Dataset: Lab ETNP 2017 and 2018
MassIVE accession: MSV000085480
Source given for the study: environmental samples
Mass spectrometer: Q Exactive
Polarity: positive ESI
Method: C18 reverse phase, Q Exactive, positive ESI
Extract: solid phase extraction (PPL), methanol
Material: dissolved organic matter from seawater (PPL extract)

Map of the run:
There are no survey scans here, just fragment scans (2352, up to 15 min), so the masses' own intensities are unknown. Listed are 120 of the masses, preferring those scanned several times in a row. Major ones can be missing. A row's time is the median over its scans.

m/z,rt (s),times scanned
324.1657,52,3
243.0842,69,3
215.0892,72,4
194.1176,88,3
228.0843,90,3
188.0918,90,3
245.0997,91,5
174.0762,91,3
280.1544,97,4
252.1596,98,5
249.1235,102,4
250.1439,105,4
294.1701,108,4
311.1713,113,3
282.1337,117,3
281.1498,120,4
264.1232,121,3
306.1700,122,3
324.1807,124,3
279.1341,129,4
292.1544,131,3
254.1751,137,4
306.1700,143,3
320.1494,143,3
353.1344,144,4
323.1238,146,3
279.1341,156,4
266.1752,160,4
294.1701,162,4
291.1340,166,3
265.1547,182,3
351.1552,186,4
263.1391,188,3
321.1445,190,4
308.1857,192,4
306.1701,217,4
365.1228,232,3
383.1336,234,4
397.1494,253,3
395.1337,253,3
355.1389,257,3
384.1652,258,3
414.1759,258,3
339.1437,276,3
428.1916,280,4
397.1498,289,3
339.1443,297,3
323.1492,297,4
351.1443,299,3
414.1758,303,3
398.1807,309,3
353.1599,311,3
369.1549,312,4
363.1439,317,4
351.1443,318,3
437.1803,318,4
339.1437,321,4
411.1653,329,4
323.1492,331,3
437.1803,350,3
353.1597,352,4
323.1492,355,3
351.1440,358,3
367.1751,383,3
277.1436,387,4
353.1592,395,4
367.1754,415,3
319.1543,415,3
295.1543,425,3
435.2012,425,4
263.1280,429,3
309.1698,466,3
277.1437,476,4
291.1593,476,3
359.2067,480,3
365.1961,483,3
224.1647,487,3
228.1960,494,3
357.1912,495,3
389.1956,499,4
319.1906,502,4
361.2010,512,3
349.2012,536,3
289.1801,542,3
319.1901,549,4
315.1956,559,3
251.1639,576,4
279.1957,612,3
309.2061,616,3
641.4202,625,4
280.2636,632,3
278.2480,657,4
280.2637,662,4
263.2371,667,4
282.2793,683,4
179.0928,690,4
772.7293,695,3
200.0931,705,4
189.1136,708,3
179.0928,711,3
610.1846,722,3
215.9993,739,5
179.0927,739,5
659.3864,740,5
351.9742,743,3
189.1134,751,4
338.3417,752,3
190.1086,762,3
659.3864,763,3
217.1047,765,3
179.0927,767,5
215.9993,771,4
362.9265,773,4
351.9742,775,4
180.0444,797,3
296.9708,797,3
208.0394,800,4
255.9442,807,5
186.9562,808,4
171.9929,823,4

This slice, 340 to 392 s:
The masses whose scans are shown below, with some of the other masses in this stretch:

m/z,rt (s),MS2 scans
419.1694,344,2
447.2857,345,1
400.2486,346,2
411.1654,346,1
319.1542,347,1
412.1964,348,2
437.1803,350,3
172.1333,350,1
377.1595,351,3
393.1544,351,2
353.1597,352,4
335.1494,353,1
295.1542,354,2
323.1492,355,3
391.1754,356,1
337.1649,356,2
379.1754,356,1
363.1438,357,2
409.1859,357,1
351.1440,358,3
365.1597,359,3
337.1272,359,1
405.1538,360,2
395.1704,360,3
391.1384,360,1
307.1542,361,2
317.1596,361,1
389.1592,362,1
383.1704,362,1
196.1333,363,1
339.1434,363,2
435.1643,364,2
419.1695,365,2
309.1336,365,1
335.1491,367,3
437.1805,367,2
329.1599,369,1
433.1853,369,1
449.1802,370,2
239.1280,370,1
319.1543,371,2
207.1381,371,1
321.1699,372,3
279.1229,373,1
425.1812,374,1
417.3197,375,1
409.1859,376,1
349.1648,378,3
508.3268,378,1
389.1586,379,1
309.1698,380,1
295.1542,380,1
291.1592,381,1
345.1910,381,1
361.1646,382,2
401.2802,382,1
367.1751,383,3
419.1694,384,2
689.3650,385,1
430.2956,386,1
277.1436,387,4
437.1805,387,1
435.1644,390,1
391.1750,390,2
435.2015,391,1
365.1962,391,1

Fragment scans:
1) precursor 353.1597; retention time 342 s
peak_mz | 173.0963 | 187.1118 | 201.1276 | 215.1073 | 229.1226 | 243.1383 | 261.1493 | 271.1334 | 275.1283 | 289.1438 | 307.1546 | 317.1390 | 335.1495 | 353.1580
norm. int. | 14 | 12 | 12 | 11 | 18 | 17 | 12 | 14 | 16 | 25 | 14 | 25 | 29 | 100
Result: Likely formula C18H24O7 ([M+H]+, ion C18H25O7+). Estimated probability 0.93.
Assigned peaks: 353.1580 C18H25O7+ (precursor); 335.1495 C18H23O6+ (loss of H2O); 317.1390 C18H21O5+ (loss of 2 H2O); 307.1546 C17H23O5+ (loss of CH2O2); 289.1438 C17H21O4+ (loss of CH2O2 + H2O); 275.1283 C16H19O4+ (loss of C2H6O3); 271.1334 C17H19O3+; 261.1493 C16H21O3+ (loss of C2H4O4); 243.1383 C16H19O2+; 229.1226 C15H17O2+; 215.1073 C14H15O2+; 201.1276 C14H17O+; 187.1118 C13H15O+; 173.0963 C12H13O+

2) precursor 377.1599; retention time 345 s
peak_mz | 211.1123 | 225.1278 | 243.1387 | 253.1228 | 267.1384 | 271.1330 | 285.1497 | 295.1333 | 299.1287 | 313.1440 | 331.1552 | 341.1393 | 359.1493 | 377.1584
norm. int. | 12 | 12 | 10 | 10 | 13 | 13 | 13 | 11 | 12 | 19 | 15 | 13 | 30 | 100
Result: Ion formula C20H25O7+; adduct and structure open. Estimated probability 1.00.
Assigned peaks: 377.1584 C20H25O7+ (precursor); 359.1493 C20H23O6+ (loss of H2O); 341.1393 C20H21O5+ (loss of 2 H2O); 331.1552 C19H23O5+ (loss of CH2O2); 313.1440 C19H21O4+ (loss of CH2O2 + H2O); 299.1287 C18H19O4+ (loss of C2H6O3); 295.1333 C19H19O3+; 285.1497 C18H21O3+ (loss of C2H4O4); 271.1330 C17H19O3+; 267.1384 C18H19O2+; 253.1228 C17H17O2+; 243.1387 C16H19O2+; 225.1278 C16H17O+; 211.1123 C15H15O+

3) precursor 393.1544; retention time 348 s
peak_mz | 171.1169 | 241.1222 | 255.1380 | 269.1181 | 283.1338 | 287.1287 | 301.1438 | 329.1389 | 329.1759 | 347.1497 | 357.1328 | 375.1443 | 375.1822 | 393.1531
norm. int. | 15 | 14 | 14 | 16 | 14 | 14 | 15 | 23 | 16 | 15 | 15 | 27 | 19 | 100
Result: Ion formula C20H25O8+; adduct and structure open. Estimated probability 1.00.
Assigned peaks: 393.1531 C20H25O8+ (precursor); 375.1443 C20H23O7+ (loss of H2O); 357.1328 C20H21O6+ (loss of 2 H2O); 347.1497 C19H23O6+ (loss of CH2O2); 329.1389 C19H21O5+ (loss of CH2O2 + H2O); 301.1438 C18H21O4+ (loss of C2H4O4); 287.1287 C17H19O4+; 283.1338 C18H19O3+; 269.1181 C17H17O3+; 255.1380 C17H19O2+; 241.1222 C16H17O2+; 171.1169 C13H15+

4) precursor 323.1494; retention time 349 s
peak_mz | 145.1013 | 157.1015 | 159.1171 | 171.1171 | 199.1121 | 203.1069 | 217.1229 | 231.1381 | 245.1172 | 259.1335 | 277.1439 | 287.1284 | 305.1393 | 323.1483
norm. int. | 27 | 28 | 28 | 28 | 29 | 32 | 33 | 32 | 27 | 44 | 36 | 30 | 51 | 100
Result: Likely formula C17H22O6 ([M+H]+, ion C17H23O6+). Estimated probability 0.91.
Assigned peaks: 323.1483 C17H23O6+ (precursor); 305.1393 C17H21O5+ (loss of H2O); 287.1284 C17H19O4+ (loss of 2 H2O); 277.1439 C16H21O4+ (loss of CH2O2); 259.1335 C16H19O3+ (loss of CH2O2 + H2O); 245.1172 C15H17O3+ (loss of C2H6O3); 231.1381 C15H19O2+ (loss of C2H4O4); 217.1229 C14H17O2+; 203.1069 C13H15O2+; 199.1121 C14H15O+; 171.1171 C13H15+; 159.1171 C12H15+; 157.1015 C12H13+; 145.1013 C11H13+

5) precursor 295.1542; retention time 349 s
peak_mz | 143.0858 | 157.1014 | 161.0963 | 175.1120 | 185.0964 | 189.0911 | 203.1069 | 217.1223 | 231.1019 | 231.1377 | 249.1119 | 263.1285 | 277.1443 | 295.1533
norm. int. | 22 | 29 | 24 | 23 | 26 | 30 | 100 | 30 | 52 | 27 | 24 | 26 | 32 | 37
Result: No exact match. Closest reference: Deoxynivalenol, CC1=CC2OC3C(O)CC(C)(C34CO4)C2(CO)C(O)C1=O ([M+H]+ 297.1333), shifted by -1.9793 (+CH2 -O). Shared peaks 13, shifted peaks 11. Ion C16H23O5+, neutral C16H22O5. The link is tentative.
Assigned peaks: 295.1533 C16H23O5+ (precursor); 277.1443 C16H21O4+ (loss of H2O); 249.1119 C14H17O4+ (loss of C2H6O); 231.1019 C14H15O3+; 217.1223 C14H17O2+ (loss of C2H6O3); 203.1069 C13H15O2+ (loss of C3H8O3); 189.0911 C12H13O2+; 185.0964 C13H13O+; 175.1120 C12H15O+; 161.0963 C11H13O+; 157.1014 C12H13+; 143.0858 C11H11+

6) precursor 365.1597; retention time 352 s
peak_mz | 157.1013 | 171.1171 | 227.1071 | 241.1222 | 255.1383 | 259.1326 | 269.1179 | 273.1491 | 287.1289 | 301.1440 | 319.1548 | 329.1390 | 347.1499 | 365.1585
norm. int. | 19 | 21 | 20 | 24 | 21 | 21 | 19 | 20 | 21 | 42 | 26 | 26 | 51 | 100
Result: Ion formula C19H25O7+; adduct and structure open. Estimated probability 1.00.
Assigned peaks: 365.1585 C19H25O7+ (precursor); 347.1499 C19H23O6+ (loss of H2O); 329.1390 C19H21O5+ (loss of 2 H2O); 319.1548 C18H23O5+ (loss of CH2O2); 301.1440 C18H21O4+ (loss of CH2O2 + H2O); 287.1289 C17H19O4+ (loss of C2H6O3); 273.1491 C17H21O3+ (loss of C2H4O4); 269.1179 C17H17O3+; 259.1326 C16H19O3+; 255.1383 C17H19O2+; 241.1222 C16H17O2+; 227.1071 C15H15O2+; 171.1171 C13H15+; 157.1013 C12H13+

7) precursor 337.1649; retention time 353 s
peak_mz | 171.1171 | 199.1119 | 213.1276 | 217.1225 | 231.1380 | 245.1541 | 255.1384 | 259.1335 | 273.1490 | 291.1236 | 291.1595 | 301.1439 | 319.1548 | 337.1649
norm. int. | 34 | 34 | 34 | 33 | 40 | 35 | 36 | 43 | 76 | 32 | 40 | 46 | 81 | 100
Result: Ion formula C18H25O6+; adduct and structure open. Estimated probability 1.00.
Assigned peaks: 337.1649 C18H25O6+ (precursor); 319.1548 C18H23O5+ (loss of H2O); 301.1439 C18H21O4+ (loss of 2 H2O); 291.1595 C17H23O4+ (loss of CH2O2); 291.1236 C16H19O5+ (loss of C2H6O); 273.1490 C17H21O3+ (loss of CH2O2 + H2O); 259.1335 C16H19O3+ (loss of C2H6O3); 255.1384 C17H19O2+; 245.1541 C16H21O2+ (loss of C2H4O4); 231.1380 C15H19O2+; 217.1225 C14H17O2+; 213.1276 C15H17O+; 199.1119 C14H15O+; 171.1171 C13H15+

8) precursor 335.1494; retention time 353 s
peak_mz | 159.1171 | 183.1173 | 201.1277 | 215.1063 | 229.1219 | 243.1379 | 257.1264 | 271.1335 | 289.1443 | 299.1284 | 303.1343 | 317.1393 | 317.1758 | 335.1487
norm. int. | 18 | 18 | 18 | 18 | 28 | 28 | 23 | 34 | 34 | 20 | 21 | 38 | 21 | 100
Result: Ion formula C18H23O6+; adduct and structure open. Estimated probability 1.00.
Assigned peaks: 335.1487 C18H23O6+ (precursor); 317.1393 C18H21O5+ (loss of H2O); 299.1284 C18H19O4+ (loss of 2 H2O); 289.1443 C17H21O4+ (loss of CH2O2); 271.1335 C17H19O3+ (loss of CH2O2 + H2O); 243.1379 C16H19O2+ (loss of C2H4O4); 229.1219 C15H17O2+; 215.1063 C14H15O2+; 201.1277 C14H17O+; 183.1173 C14H15+; 159.1171 C12H15+

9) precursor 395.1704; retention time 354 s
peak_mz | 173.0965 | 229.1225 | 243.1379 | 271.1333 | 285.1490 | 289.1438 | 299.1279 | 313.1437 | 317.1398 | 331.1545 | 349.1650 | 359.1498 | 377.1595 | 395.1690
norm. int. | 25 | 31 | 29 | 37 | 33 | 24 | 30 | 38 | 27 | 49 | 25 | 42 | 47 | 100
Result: Ion formula C20H27O8+; adduct and structure open. Estimated probability 1.00.
Assigned peaks: 395.1690 C20H27O8+ (precursor); 377.1595 C20H25O7+ (loss of H2O); 359.1498 C20H23O6+ (loss of 2 H2O); 349.1650 C19H25O6+ (loss of CH2O2); 331.1545 C19H23O5+ (loss of CH2O2 + H2O); 313.1437 C19H21O4+; 299.1279 C18H19O4+; 289.1438 C17H21O4+; 285.1490 C18H21O3+; 271.1333 C17H19O3+; 243.1379 C16H19O2+; 229.1225 C15H17O2+; 173.0965 C12H13O+

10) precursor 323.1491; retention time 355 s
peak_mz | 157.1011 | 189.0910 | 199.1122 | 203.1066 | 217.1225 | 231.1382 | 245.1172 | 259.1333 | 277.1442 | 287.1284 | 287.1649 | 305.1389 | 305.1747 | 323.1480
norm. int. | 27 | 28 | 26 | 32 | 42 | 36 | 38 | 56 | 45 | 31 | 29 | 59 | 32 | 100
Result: Likely formula C17H22O6 ([M+H]+, ion C17H23O6+). Estimated probability 0.90.
Assigned peaks: 323.1480 C17H23O6+ (precursor); 305.1389 C17H21O5+ (loss of H2O); 287.1284 C17H19O4+ (loss of 2 H2O); 277.1442 C16H21O4+ (loss of CH2O2); 259.1333 C16H19O3+ (loss of CH2O2 + H2O); 245.1172 C15H17O3+ (loss of C2H6O3); 231.1382 C15H19O2+ (loss of C2H4O4); 217.1225 C14H17O2+; 203.1066 C13H15O2+; 199.1122 C14H15O+; 189.0910 C12H13O2+; 157.1011 C12H13+

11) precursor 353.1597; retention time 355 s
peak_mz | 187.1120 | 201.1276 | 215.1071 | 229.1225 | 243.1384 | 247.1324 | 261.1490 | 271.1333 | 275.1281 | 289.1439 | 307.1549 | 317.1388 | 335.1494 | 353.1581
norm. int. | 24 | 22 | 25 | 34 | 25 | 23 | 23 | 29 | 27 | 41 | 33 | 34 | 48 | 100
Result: Likely formula C18H24O7 ([M+H]+, ion C18H25O7+). Estimated probability 0.96.
Assigned peaks: 353.1581 C18H25O7+ (precursor); 335.1494 C18H23O6+ (loss of H2O); 317.1388 C18H21O5+ (loss of 2 H2O); 307.1549 C17H23O5+ (loss of CH2O2); 289.1439 C17H21O4+ (loss of CH2O2 + H2O); 275.1281 C16H19O4+ (loss of C2H6O3); 271.1333 C17H19O3+; 261.1490 C16H21O3+ (loss of C2H4O4); 247.1324 C15H19O3+; 243.1384 C16H19O2+; 229.1225 C15H17O2+; 215.1071 C14H15O2+; 201.1276 C14H17O+; 187.1120 C13H15O+

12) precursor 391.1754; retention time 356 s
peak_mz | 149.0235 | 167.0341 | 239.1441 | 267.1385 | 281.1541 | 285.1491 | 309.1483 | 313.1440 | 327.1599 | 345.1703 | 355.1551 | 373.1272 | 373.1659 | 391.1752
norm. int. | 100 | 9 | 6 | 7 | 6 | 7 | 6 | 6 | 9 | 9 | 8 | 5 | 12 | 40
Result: Ion formula C21H27O7+; adduct and structure open. Estimated probability 1.00.
Assigned peaks: 391.1752 C21H27O7+ (precursor); 373.1659 C21H25O6+ (loss of H2O); 355.1551 C21H23O5+ (loss of 2 H2O); 345.1703 C20H25O5+ (loss of CH2O2); 327.1599 C20H23O4+ (loss of CH2O2 + H2O); 313.1440 C19H21O4+ (loss of C2H6O3); 309.1483 C20H21O3+; 285.1491 C18H21O3+; 281.1541 C19H21O2+; 267.1385 C18H19O2+; 239.1441 C17H19O+; 167.0341 C8H7O4+; 149.0235 C8H5O3+

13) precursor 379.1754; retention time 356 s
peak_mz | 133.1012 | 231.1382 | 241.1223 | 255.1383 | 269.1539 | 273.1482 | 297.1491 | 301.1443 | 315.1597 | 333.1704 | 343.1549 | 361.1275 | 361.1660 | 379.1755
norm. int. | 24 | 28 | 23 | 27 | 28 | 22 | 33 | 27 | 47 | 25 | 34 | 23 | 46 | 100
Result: Likely formula C20H26O7 ([M+H]+, ion C20H27O7+). Estimated probability 0.96.
Assigned peaks: 379.1755 C20H27O7+ (precursor); 361.1660 C20H25O6+ (loss of H2O); 343.1549 C20H23O5+ (loss of 2 H2O); 333.1704 C19H25O5+ (loss of CH2O2); 315.1597 C19H23O4+ (loss of CH2O2 + H2O); 301.1443 C18H21O4+ (loss of C2H6O3); 297.1491 C19H21O3+; 273.1482 C17H21O3+; 269.1539 C18H21O2+; 255.1383 C17H19O2+; 241.1223 C16H17O2+; 231.1382 C15H19O2+; 133.1012 C10H13+

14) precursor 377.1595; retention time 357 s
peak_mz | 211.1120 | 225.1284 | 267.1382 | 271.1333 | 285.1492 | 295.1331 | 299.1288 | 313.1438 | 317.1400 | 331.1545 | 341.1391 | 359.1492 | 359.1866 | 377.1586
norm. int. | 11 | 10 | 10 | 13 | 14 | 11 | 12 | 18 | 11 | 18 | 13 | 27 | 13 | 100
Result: Ion formula C20H25O7+; adduct and structure open. Estimated probability 1.00.
Assigned peaks: 377.1586 C20H25O7+ (precursor); 359.1492 C20H23O6+ (loss of H2O); 341.1391 C20H21O5+ (loss of 2 H2O); 331.1545 C19H23O5+ (loss of CH2O2); 313.1438 C19H21O4+ (loss of CH2O2 + H2O); 299.1288 C18H19O4+ (loss of C2H6O3); 295.1331 C19H19O3+; 285.1492 C18H21O3+ (loss of C2H4O4); 271.1333 C17H19O3+; 267.1382 C18H19O2+; 225.1284 C16H17O+; 211.1120 C15H15O+

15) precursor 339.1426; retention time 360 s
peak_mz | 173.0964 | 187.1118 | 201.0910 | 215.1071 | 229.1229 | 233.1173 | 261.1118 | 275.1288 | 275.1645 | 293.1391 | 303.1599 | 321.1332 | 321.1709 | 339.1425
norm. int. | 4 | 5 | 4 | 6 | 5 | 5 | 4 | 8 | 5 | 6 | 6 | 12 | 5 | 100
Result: Likely formula C17H22O7 ([M+H]+, ion C17H23O7+). Estimated probability 0.94.
Assigned peaks: 339.1425 C17H23O7+ (precursor); 321.1332 C17H21O6+ (loss of H2O); 293.1391 C16H21O5+ (loss of CH2O2); 275.1288 C16H19O4+ (loss of CH2O2 + H2O); 261.1118 C15H17O4+ (loss of C2H6O3); 233.1173 C14H17O3+; 229.1229 C15H17O2+; 215.1071 C14H15O2+; 201.0910 C13H13O2+; 187.1118 C13H15O+; 173.0964 C12H13O+

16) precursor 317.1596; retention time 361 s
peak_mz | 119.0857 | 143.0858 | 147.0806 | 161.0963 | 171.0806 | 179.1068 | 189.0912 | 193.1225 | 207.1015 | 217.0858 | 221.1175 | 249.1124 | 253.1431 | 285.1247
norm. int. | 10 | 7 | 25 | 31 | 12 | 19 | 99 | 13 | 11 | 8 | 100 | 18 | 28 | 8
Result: Likely formula C15H24O7 ([M+H]+, ion C15H25O7+). Estimated probability 0.98.
Assigned peaks: 253.1431 C14H21O4+ (loss of CH2O2 + H2O); 249.1124 C14H17O4+; 221.1175 C13H17O3+; 217.0858 C13H13O3+; 207.1015 C12H15O3+; 193.1225 C12H17O2+; 189.0912 C12H13O2+; 179.1068 C11H15O2+; 171.0806 C12H11O+; 161.0963 C11H13O+; 147.0806 C10H11O+; 143.0858 C11H11+; 119.0857 C9H11+

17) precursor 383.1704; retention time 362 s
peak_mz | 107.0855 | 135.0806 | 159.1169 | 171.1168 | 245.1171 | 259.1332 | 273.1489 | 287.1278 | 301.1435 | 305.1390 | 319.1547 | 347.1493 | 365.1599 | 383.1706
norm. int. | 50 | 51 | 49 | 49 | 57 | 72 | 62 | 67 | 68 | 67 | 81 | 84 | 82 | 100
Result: Likely formula C19H26O8 ([M+H]+, ion C19H27O8+). Estimated probability 0.97.
Assigned peaks: 383.1706 C19H27O8+ (precursor); 365.1599 C19H25O7+ (loss of H2O); 347.1493 C19H23O6+ (loss of 2 H2O); 319.1547 C18H23O5+ (loss of CH2O2 + H2O); 305.1390 C17H21O5+ (loss of C2H6O3); 301.1435 C18H21O4+; 287.1278 C17H19O4+; 273.1489 C17H21O3+; 259.1332 C16H19O3+; 245.1171 C15H17O3+; 171.1168 C13H15+; 159.1169 C12H15+; 135.0806 C9H11O+; 107.0855 C8H11+

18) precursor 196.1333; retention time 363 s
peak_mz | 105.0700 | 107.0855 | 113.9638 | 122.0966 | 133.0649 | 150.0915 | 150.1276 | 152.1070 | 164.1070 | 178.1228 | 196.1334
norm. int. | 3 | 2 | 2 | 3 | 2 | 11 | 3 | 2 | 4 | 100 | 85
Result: Ion formula C11H18NO2+; adduct and structure open. Estimated probability 1.00.
Assigned peaks: 196.1334 C11H18NO2+ (precursor); 178.1228 C11H16NO+ (loss of H2O); 150.0915 C9H12NO+ (loss of C2H6O)

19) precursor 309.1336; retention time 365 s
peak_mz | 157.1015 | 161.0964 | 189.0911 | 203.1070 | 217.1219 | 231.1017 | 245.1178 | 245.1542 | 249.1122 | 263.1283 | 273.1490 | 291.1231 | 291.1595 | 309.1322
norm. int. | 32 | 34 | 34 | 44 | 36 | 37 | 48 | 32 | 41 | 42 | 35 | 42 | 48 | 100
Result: Likely formula C16H20O6 ([M+H]+, ion C16H21O6+). Estimated probability 0.92.
Assigned peaks: 309.1322 C16H21O6+ (precursor); 291.1231 C16H19O5+ (loss of H2O); 263.1283 C15H19O4+ (loss of CH2O2); 249.1122 C14H17O4+ (loss of C2H4O2); 245.1178 C15H17O3+ (loss of CH2O2 + H2O); 231.1017 C14H15O3+ (loss of C2H6O3); 217.1219 C14H17O2+ (loss of C2H4O4); 203.1070 C13H15O2+; 189.0911 C12H13O2+; 161.0964 C11H13O+; 157.1015 C12H13+

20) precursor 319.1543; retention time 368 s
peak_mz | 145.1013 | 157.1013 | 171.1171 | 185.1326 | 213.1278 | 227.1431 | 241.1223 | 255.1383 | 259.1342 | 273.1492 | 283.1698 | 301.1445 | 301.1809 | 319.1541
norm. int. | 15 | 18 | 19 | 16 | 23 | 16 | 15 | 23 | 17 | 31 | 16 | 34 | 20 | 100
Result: Ion formula C18H23O5+; adduct and structure open. Estimated probability 1.00.
Assigned peaks: 319.1541 C18H23O5+ (precursor); 301.1445 C18H21O4+ (loss of H2O); 273.1492 C17H21O3+ (loss of CH2O2); 255.1383 C17H19O2+ (loss of CH2O2 + H2O); 241.1223 C16H17O2+ (loss of C2H6O3); 227.1431 C16H19O+ (loss of C2H4O4); 213.1278 C15H17O+; 185.1326 C14H17+; 171.1171 C13H15+; 157.1013 C12H13+; 145.1013 C11H13+

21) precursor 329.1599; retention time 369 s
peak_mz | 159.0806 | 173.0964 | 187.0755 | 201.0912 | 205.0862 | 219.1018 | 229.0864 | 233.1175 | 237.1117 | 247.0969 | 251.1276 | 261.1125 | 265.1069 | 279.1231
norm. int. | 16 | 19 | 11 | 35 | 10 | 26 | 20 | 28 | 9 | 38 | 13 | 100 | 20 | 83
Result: Likely formula C16H24O7 ([M+H]+, ion C16H25O7+). Estimated probability 0.99.
Assigned peaks: 279.1231 C15H19O5+; 265.1069 C14H17O5+; 261.1125 C15H17O4+; 251.1276 C14H19O4+ (loss of C2H6O3); 247.0969 C14H15O4+; 237.1117 C13H17O4+ (loss of C3H8O3); 233.1175 C14H17O3+; 229.0864 C14H13O3+; 219.1018 C13H15O3+; 201.0912 C13H13O2+; 173.0964 C12H13O+; 159.0806 C11H11O+

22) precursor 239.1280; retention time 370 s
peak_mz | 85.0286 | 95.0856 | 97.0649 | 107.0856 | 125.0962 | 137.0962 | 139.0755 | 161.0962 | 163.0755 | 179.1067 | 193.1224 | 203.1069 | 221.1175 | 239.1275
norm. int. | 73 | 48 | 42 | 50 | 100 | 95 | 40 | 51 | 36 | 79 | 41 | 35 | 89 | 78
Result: Likely formula C13H18O4 ([M+H]+, ion C13H19O4+). Estimated probability 0.96.
Assigned peaks: 239.1275 C13H19O4+ (precursor); 221.1175 C13H17O3+ (loss of H2O); 203.1069 C13H15O2+ (loss of 2 H2O); 193.1224 C12H17O2+ (loss of CH2O2); 179.1067 C11H15O2+ (loss of C2H4O2); 163.0755 C10H11O2+ (loss of C3H8O2); 161.0962 C11H13O+ (loss of C2H6O3); 139.0755 C8H11O2+; 137.0962 C9H13O+; 125.0962 C8H13O+; 107.0856 C8H11+; 97.0649 C6H9O+; 95.0856 C7H11+; 85.0286 C4H5O2+

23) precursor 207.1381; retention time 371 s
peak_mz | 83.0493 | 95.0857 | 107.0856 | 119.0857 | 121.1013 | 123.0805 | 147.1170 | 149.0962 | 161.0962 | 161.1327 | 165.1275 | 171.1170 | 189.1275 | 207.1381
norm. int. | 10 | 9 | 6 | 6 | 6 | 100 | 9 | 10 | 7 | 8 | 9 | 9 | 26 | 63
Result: Ion formula C13H19O2+; adduct and structure open. Estimated probability 1.00.
Chance of each structure for C13H18O2 [M+H]+: 4-Oxo-b-ionone, CC(=O)C=CC1=C(C)C(=O)CCC1(C)C (0.08); 3,5,5-trimethyl-4-[(E)-3-oxobut-1-enyl]cyclohex-2-en-1-one, CC(=O)C=CC1C(C)=CC(=O)CC1(C)C (0.05); CC1=CCC2(O1)C(C)=CC(=O)CC2(C)C (0.05); not listed (0.82)
Assigned peaks: 207.1381 C13H19O2+ (precursor); 189.1275 C13H17O+ (loss of H2O); 171.1170 C13H15+ (loss of 2 H2O); 165.1275 C11H17O+ (loss of C2H2O); 161.1327 C12H17+ (loss of CH2O2); 161.0962 C11H13O+ (loss of C2H6O); 149.0962 C10H13O+ (loss of C3H6O); 147.1170 C11H15+ (loss of C2H4O2); 123.0805 C8H11O+ (loss of C5H8O); 121.1013 C9H13+ (loss of C4H6O2); 119.0857 C9H11+ (loss of C4H8O2); 107.0856 C8H11+; 95.0857 C7H11+; 83.0493 C5H7O+

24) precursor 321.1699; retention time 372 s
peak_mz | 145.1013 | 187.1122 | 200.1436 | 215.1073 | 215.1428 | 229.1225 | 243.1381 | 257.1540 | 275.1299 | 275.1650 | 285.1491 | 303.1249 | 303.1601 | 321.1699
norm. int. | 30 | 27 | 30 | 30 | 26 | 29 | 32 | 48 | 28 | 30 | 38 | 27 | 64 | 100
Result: Likely formula C18H24O5 ([M+H]+, ion C18H25O5+). Estimated probability 0.88.
Assigned peaks: 321.1699 C18H25O5+ (precursor); 303.1601 C18H23O4+ (loss of H2O); 285.1491 C18H21O3+ (loss of 2 H2O); 275.1650 C17H23O3+ (loss of CH2O2); 257.1540 C17H21O2+ (loss of CH2O2 + H2O); 243.1381 C16H19O2+ (loss of C2H6O3); 229.1225 C15H17O2+ (loss of C3H8O3); 215.1428 C15H19O+; 215.1073 C14H15O2+; 187.1122 C13H15O+; 145.1013 C11H13+

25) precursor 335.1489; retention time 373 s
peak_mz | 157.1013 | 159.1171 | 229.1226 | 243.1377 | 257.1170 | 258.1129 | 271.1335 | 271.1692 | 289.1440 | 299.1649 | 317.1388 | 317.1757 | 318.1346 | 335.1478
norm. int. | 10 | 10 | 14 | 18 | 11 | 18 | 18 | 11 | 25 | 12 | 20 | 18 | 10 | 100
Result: Ion formula C18H23O6+; adduct and structure open. Estimated probability 0.99.
Assigned peaks: 335.1478 C18H23O6+ (precursor); 317.1388 C18H21O5+ (loss of H2O); 289.1440 C17H21O4+ (loss of CH2O2); 271.1335 C17H19O3+ (loss of CH2O2 + H2O); 257.1170 C16H17O3+ (loss of C2H6O3); 243.1377 C16H19O2+ (loss of C2H4O4); 229.1226 C15H17O2+; 159.1171 C12H15+; 157.1013 C12H13+

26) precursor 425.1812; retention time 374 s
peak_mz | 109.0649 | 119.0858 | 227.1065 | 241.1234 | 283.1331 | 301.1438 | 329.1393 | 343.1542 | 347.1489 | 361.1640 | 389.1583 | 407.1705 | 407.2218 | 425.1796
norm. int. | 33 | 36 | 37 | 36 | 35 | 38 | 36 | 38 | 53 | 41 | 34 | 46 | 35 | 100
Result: Likely formula C21H28O9 ([M+H]+, ion C21H29O9+). Estimated probability 0.95.
Assigned peaks: 425.1796 C21H29O9+ (precursor); 407.1705 C21H27O8+ (loss of H2O); 361.1640 C20H25O6+ (loss of CH2O2 + H2O); 347.1489 C19H23O6+ (loss of C2H6O3); 343.1542 C20H23O5+; 329.1393 C19H21O5+; 301.1438 C18H21O4+; 283.1331 C18H19O3+; 241.1234 C16H17O2+; 227.1065 C15H15O2+; 119.0858 C9H11+; 109.0649 C7H9O+

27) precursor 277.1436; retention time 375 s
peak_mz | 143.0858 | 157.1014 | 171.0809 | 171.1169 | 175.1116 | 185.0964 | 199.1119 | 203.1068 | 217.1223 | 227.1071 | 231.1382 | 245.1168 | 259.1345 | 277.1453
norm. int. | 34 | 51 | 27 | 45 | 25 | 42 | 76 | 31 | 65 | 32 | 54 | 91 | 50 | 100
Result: Ion formula C16H21O4+; adduct and structure open. Estimated probability 1.00.
Assigned peaks: 277.1453 C16H21O4+ (precursor); 245.1168 C15H17O3+ (loss of CH4O); 231.1382 C15H19O2+ (loss of CH2O2); 227.1071 C15H15O2+; 217.1223 C14H17O2+ (loss of C2H4O2); 203.1068 C13H15O2+ (loss of C3H6O2); 199.1119 C14H15O+ (loss of C2H6O3); 185.0964 C13H13O+ (loss of C3H8O3); 175.1116 C12H15O+; 171.1169 C13H15+; 171.0809 C12H11O+; 157.1014 C12H13+; 143.0858 C11H11+

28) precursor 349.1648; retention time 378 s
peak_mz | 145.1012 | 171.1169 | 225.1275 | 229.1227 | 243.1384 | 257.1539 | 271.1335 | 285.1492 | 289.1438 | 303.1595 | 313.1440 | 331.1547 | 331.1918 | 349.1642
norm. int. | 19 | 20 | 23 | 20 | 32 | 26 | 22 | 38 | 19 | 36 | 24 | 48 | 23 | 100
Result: Ion formula C19H25O6+; adduct and structure open. Estimated probability 1.00.
Assigned peaks: 349.1642 C19H25O6+ (precursor); 331.1547 C19H23O5+ (loss of H2O); 313.1440 C19H21O4+ (loss of 2 H2O); 303.1595 C18H23O4+ (loss of CH2O2); 289.1438 C17H21O4+ (loss of C2H4O2); 285.1492 C18H21O3+ (loss of CH2O2 + H2O); 271.1335 C17H19O3+ (loss of C2H6O3); 257.1539 C17H21O2+ (loss of C2H4O4); 243.1384 C16H19O2+; 229.1227 C15H17O2+; 225.1275 C16H17O+; 171.1169 C13H15+; 145.1012 C11H13+

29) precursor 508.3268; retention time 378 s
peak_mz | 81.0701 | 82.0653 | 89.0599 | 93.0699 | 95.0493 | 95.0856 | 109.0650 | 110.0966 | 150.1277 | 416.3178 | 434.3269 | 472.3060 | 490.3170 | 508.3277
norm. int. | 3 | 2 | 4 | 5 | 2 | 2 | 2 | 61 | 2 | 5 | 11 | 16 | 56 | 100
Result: Ion formula C28H46NO7+; adduct and structure open. Estimated probability 1.00.
Assigned peaks: 508.3277 C28H46NO7+ (precursor); 490.3170 C28H44NO6+ (loss of H2O); 472.3060 C28H42NO5+ (loss of 2 H2O); 434.3269 C26H44NO4+ (loss of C2H2O3); 110.0966 C7H12N+; 93.0699 C7H9+; 81.0701 C6H9+

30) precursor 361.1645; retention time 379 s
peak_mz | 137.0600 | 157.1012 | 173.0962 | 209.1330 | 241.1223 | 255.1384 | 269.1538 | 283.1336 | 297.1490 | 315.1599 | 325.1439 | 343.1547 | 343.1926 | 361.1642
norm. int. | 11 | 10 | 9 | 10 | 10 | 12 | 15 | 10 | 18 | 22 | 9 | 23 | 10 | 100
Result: Ion formula C20H25O6+; adduct and structure open. Estimated probability 1.00.
Assigned peaks: 361.1642 C20H25O6+ (precursor); 343.1547 C20H23O5+ (loss of H2O); 325.1439 C20H21O4+ (loss of 2 H2O); 315.1599 C19H23O4+ (loss of CH2O2); 297.1490 C19H21O3+ (loss of CH2O2 + H2O); 283.1336 C18H19O3+ (loss of C2H6O3); 269.1538 C18H21O2+ (loss of C2H4O4); 255.1384 C17H19O2+; 241.1223 C16H17O2+; 209.1330 C16H17+; 173.0962 C12H13O+; 157.1012 C12H13+; 137.0600 C8H9O2+

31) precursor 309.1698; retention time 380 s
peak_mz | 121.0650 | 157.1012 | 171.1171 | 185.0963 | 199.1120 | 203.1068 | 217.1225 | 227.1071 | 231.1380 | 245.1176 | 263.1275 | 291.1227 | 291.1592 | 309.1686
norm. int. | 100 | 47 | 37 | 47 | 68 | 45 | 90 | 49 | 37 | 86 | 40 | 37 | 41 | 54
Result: Likely formula C17H24O5 ([M+H]+, ion C17H25O5+). Estimated probability 0.75.
Assigned peaks: 309.1686 C17H25O5+ (precursor); 291.1592 C17H23O4+ (loss of H2O); 263.1275 C15H19O4+ (loss of C2H6O); 245.1176 C15H17O3+; 231.1380 C15H19O2+ (loss of C2H6O3); 227.1071 C15H15O2+; 217.1225 C14H17O2+ (loss of C3H8O3); 203.1068 C13H15O2+; 199.1120 C14H15O+; 171.1171 C13H15+; 157.1012 C12H13+; 121.0650 C8H9O+

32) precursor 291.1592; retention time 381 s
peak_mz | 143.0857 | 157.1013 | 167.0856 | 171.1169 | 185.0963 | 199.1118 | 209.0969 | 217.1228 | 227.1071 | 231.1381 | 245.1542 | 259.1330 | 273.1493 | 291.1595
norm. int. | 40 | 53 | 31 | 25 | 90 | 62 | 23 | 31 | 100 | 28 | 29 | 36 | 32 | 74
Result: Elutes with scan 31, and the two masses fit one molecule, C17H24O5, as [M+H]+ there and [M+H-H2O]+ here. The ion is then C17H23O4+.
Assigned peaks: 291.1595 C17H23O4+ (precursor); 273.1493 C17H21O3+ (loss of H2O); 259.1330 C16H19O3+ (loss of CH4O); 245.1542 C16H21O2+ (loss of CH2O2); 231.1381 C15H19O2+ (loss of C2H4O2); 227.1071 C15H15O2+; 217.1228 C14H17O2+ (loss of C3H6O2); 209.0969 C15H13O+; 199.1118 C14H15O+ (loss of C3H8O3); 185.0963 C13H13O+; 171.1169 C13H15+; 157.1013 C12H13+; 143.0857 C11H11+

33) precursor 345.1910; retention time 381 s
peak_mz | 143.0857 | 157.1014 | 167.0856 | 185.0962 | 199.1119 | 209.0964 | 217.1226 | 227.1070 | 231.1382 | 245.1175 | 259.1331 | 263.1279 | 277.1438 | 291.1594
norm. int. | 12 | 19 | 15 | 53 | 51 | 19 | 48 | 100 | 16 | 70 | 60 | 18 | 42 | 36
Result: Likely formula C17H28O7 ([M+H]+, ion C17H29O7+). Estimated probability 0.99.
Assigned peaks: 291.1594 C17H23O4+ (loss of 3 H2O); 277.1438 C16H21O4+; 263.1279 C15H19O4+; 259.1331 C16H19O3+; 245.1175 C15H17O3+; 231.1382 C15H19O2+; 227.1070 C15H15O2+; 217.1226 C14H17O2+; 199.1119 C14H15O+; 185.0962 C13H13O+; 167.0856 C13H11+; 157.1014 C12H13+; 143.0857 C11H11+

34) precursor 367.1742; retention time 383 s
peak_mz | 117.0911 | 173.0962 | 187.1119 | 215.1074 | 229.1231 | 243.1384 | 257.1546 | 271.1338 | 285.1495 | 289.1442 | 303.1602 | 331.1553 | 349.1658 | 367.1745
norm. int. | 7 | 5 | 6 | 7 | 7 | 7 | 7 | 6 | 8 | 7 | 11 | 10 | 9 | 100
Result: Likely formula C19H26O7 ([M+H]+, ion C19H27O7+). Estimated probability 0.94.
Assigned peaks: 367.1745 C19H27O7+ (precursor); 349.1658 C19H25O6+ (loss of H2O); 331.1553 C19H23O5+ (loss of 2 H2O); 303.1602 C18H23O4+ (loss of CH2O2 + H2O); 289.1442 C17H21O4+ (loss of C2H6O3); 285.1495 C18H21O3+; 271.1338 C17H19O3+; 257.1546 C17H21O2+; 243.1384 C16H19O2+; 229.1231 C15H17O2+; 215.1074 C14H15O2+; 187.1119 C13H15O+; 173.0962 C12H13O+; 117.0911 C6H13O2+

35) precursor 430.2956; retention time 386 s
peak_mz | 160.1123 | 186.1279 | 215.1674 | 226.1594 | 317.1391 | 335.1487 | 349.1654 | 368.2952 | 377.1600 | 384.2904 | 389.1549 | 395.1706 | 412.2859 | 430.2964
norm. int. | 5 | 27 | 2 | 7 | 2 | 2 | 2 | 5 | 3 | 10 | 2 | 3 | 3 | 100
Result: Ion formula C26H40NO4+; adduct and structure open. Estimated probability 0.96.
Assigned peaks: 430.2964 C26H40NO4+ (precursor); 412.2859 C26H38NO3+ (loss of H2O); 384.2904 C25H38NO2+ (loss of CH2O2); 368.2952 C25H38NO+ (loss of CH2O3); 226.1594 C16H20N+; 186.1279 C13H16N+; 160.1123 C11H14N+

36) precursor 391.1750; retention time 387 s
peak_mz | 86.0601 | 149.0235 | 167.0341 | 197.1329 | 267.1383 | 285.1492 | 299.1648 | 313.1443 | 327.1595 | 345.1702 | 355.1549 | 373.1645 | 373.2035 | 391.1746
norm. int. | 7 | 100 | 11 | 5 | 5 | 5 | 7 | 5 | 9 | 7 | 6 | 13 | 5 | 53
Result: Ion formula C21H27O7+; adduct and structure open. Estimated probability 0.99.
Assigned peaks: 391.1746 C21H27O7+ (precursor); 373.1645 C21H25O6+ (loss of H2O); 355.1549 C21H23O5+ (loss of 2 H2O); 345.1702 C20H25O5+ (loss of CH2O2); 327.1595 C20H23O4+ (loss of CH2O2 + H2O); 313.1443 C19H21O4+ (loss of C2H6O3); 299.1648 C19H23O3+ (loss of C2H4O4); 285.1492 C18H21O3+; 267.1383 C18H19O2+; 197.1329 C15H17+; 167.0341 C8H7O4+; 149.0235 C8H5O3+

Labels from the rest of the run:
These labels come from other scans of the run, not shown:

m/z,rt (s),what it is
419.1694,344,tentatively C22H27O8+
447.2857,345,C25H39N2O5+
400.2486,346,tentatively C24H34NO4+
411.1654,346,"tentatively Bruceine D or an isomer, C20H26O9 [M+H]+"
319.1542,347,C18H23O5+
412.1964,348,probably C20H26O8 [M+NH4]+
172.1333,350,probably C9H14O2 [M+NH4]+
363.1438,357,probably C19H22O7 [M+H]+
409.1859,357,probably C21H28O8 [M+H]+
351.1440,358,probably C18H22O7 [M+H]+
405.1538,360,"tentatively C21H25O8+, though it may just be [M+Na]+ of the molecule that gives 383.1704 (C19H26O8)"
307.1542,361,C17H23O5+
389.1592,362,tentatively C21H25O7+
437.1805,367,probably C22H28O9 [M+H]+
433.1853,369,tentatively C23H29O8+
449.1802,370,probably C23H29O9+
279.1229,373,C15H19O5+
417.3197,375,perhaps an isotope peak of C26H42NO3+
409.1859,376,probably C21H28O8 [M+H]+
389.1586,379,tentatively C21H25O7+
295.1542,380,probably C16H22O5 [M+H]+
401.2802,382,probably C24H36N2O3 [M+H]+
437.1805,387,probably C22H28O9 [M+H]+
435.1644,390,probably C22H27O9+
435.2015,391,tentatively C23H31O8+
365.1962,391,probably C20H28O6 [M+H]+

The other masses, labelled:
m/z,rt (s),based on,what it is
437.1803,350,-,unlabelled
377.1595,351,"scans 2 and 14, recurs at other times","C20H25O7+ (perhaps background, or a peak's tail)"
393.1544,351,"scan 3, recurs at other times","C20H25O8+ (perhaps background, or a peak's tail)"
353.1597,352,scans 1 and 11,probably C18H24O7 [M+H]+
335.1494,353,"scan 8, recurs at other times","C18H23O6+ (perhaps background, or a peak's tail)"
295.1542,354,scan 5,probably C16H22O5 [M+H]+
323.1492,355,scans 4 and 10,probably C17H22O6 [M+H]+
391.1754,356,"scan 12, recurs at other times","C21H27O7+ (perhaps background, or a peak's tail)"
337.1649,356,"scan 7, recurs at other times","C18H25O6+ (perhaps background, or a peak's tail)"
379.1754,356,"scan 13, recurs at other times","probably C20H26O7 [M+H]+ (perhaps background, or a peak's tail)"
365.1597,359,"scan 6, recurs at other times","C19H25O7+ (perhaps background, or a peak's tail)"
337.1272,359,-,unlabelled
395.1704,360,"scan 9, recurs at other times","C20H27O8+ (perhaps background, or a peak's tail)"
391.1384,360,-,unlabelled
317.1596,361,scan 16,probably C15H24O7 [M+H]+
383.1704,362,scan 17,probably C19H26O8 [M+H]+
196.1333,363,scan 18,C11H18NO2+
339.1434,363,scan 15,probably C17H22O7 [M+H]+
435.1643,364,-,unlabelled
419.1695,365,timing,probably [M+H-H2O]+ of the molecule that gives 437.1805 (C22H28O9)
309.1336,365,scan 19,probably C16H20O6 [M+H]+
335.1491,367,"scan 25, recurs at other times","C18H23O6+ (perhaps background, or a peak's tail)"
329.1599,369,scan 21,probably C16H24O7 [M+H]+
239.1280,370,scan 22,probably C13H18O4 [M+H]+
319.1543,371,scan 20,C18H23O5+
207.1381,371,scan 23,C13H19O2+
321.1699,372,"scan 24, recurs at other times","probably C18H24O5 [M+H]+ (perhaps background, or a peak's tail)"
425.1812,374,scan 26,probably C21H28O9 [M+H]+
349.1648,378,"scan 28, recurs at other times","C19H25O6+ (perhaps background, or a peak's tail)"
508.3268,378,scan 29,C28H46NO7+
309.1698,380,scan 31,probably C17H24O5 [M+H]+
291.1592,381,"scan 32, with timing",probably [M+H-H2O]+ of the molecule that gives 309.1698 (C17H24O5)
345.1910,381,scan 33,probably C17H28O7 [M+H]+
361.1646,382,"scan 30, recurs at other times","C20H25O6+ (perhaps background, or a peak's tail)"
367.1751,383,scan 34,probably C19H26O7 [M+H]+
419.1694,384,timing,probably [M+H-H2O]+ of the molecule that gives 437.1805 (C22H28O9)
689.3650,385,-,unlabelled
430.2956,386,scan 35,C26H40NO4+
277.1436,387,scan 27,C16H21O4+
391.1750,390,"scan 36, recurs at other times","C21H27O7+ (perhaps background, or a peak's tail)"

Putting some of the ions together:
- At 367 s, 2 masses probably come from one molecule, C22H28O9: 437.1805 [M+H]+ and 419.1695 [M+H-H2O]+.
- At 380 s, 2 masses probably come from one molecule, C17H24O5: 309.1698 [M+H]+ and 291.1592 [M+H-H2O]+.
- At 387 s, 2 masses probably come from one molecule, C22H28O9: 437.1805 [M+H]+ and 419.1694 [M+H-H2O]+.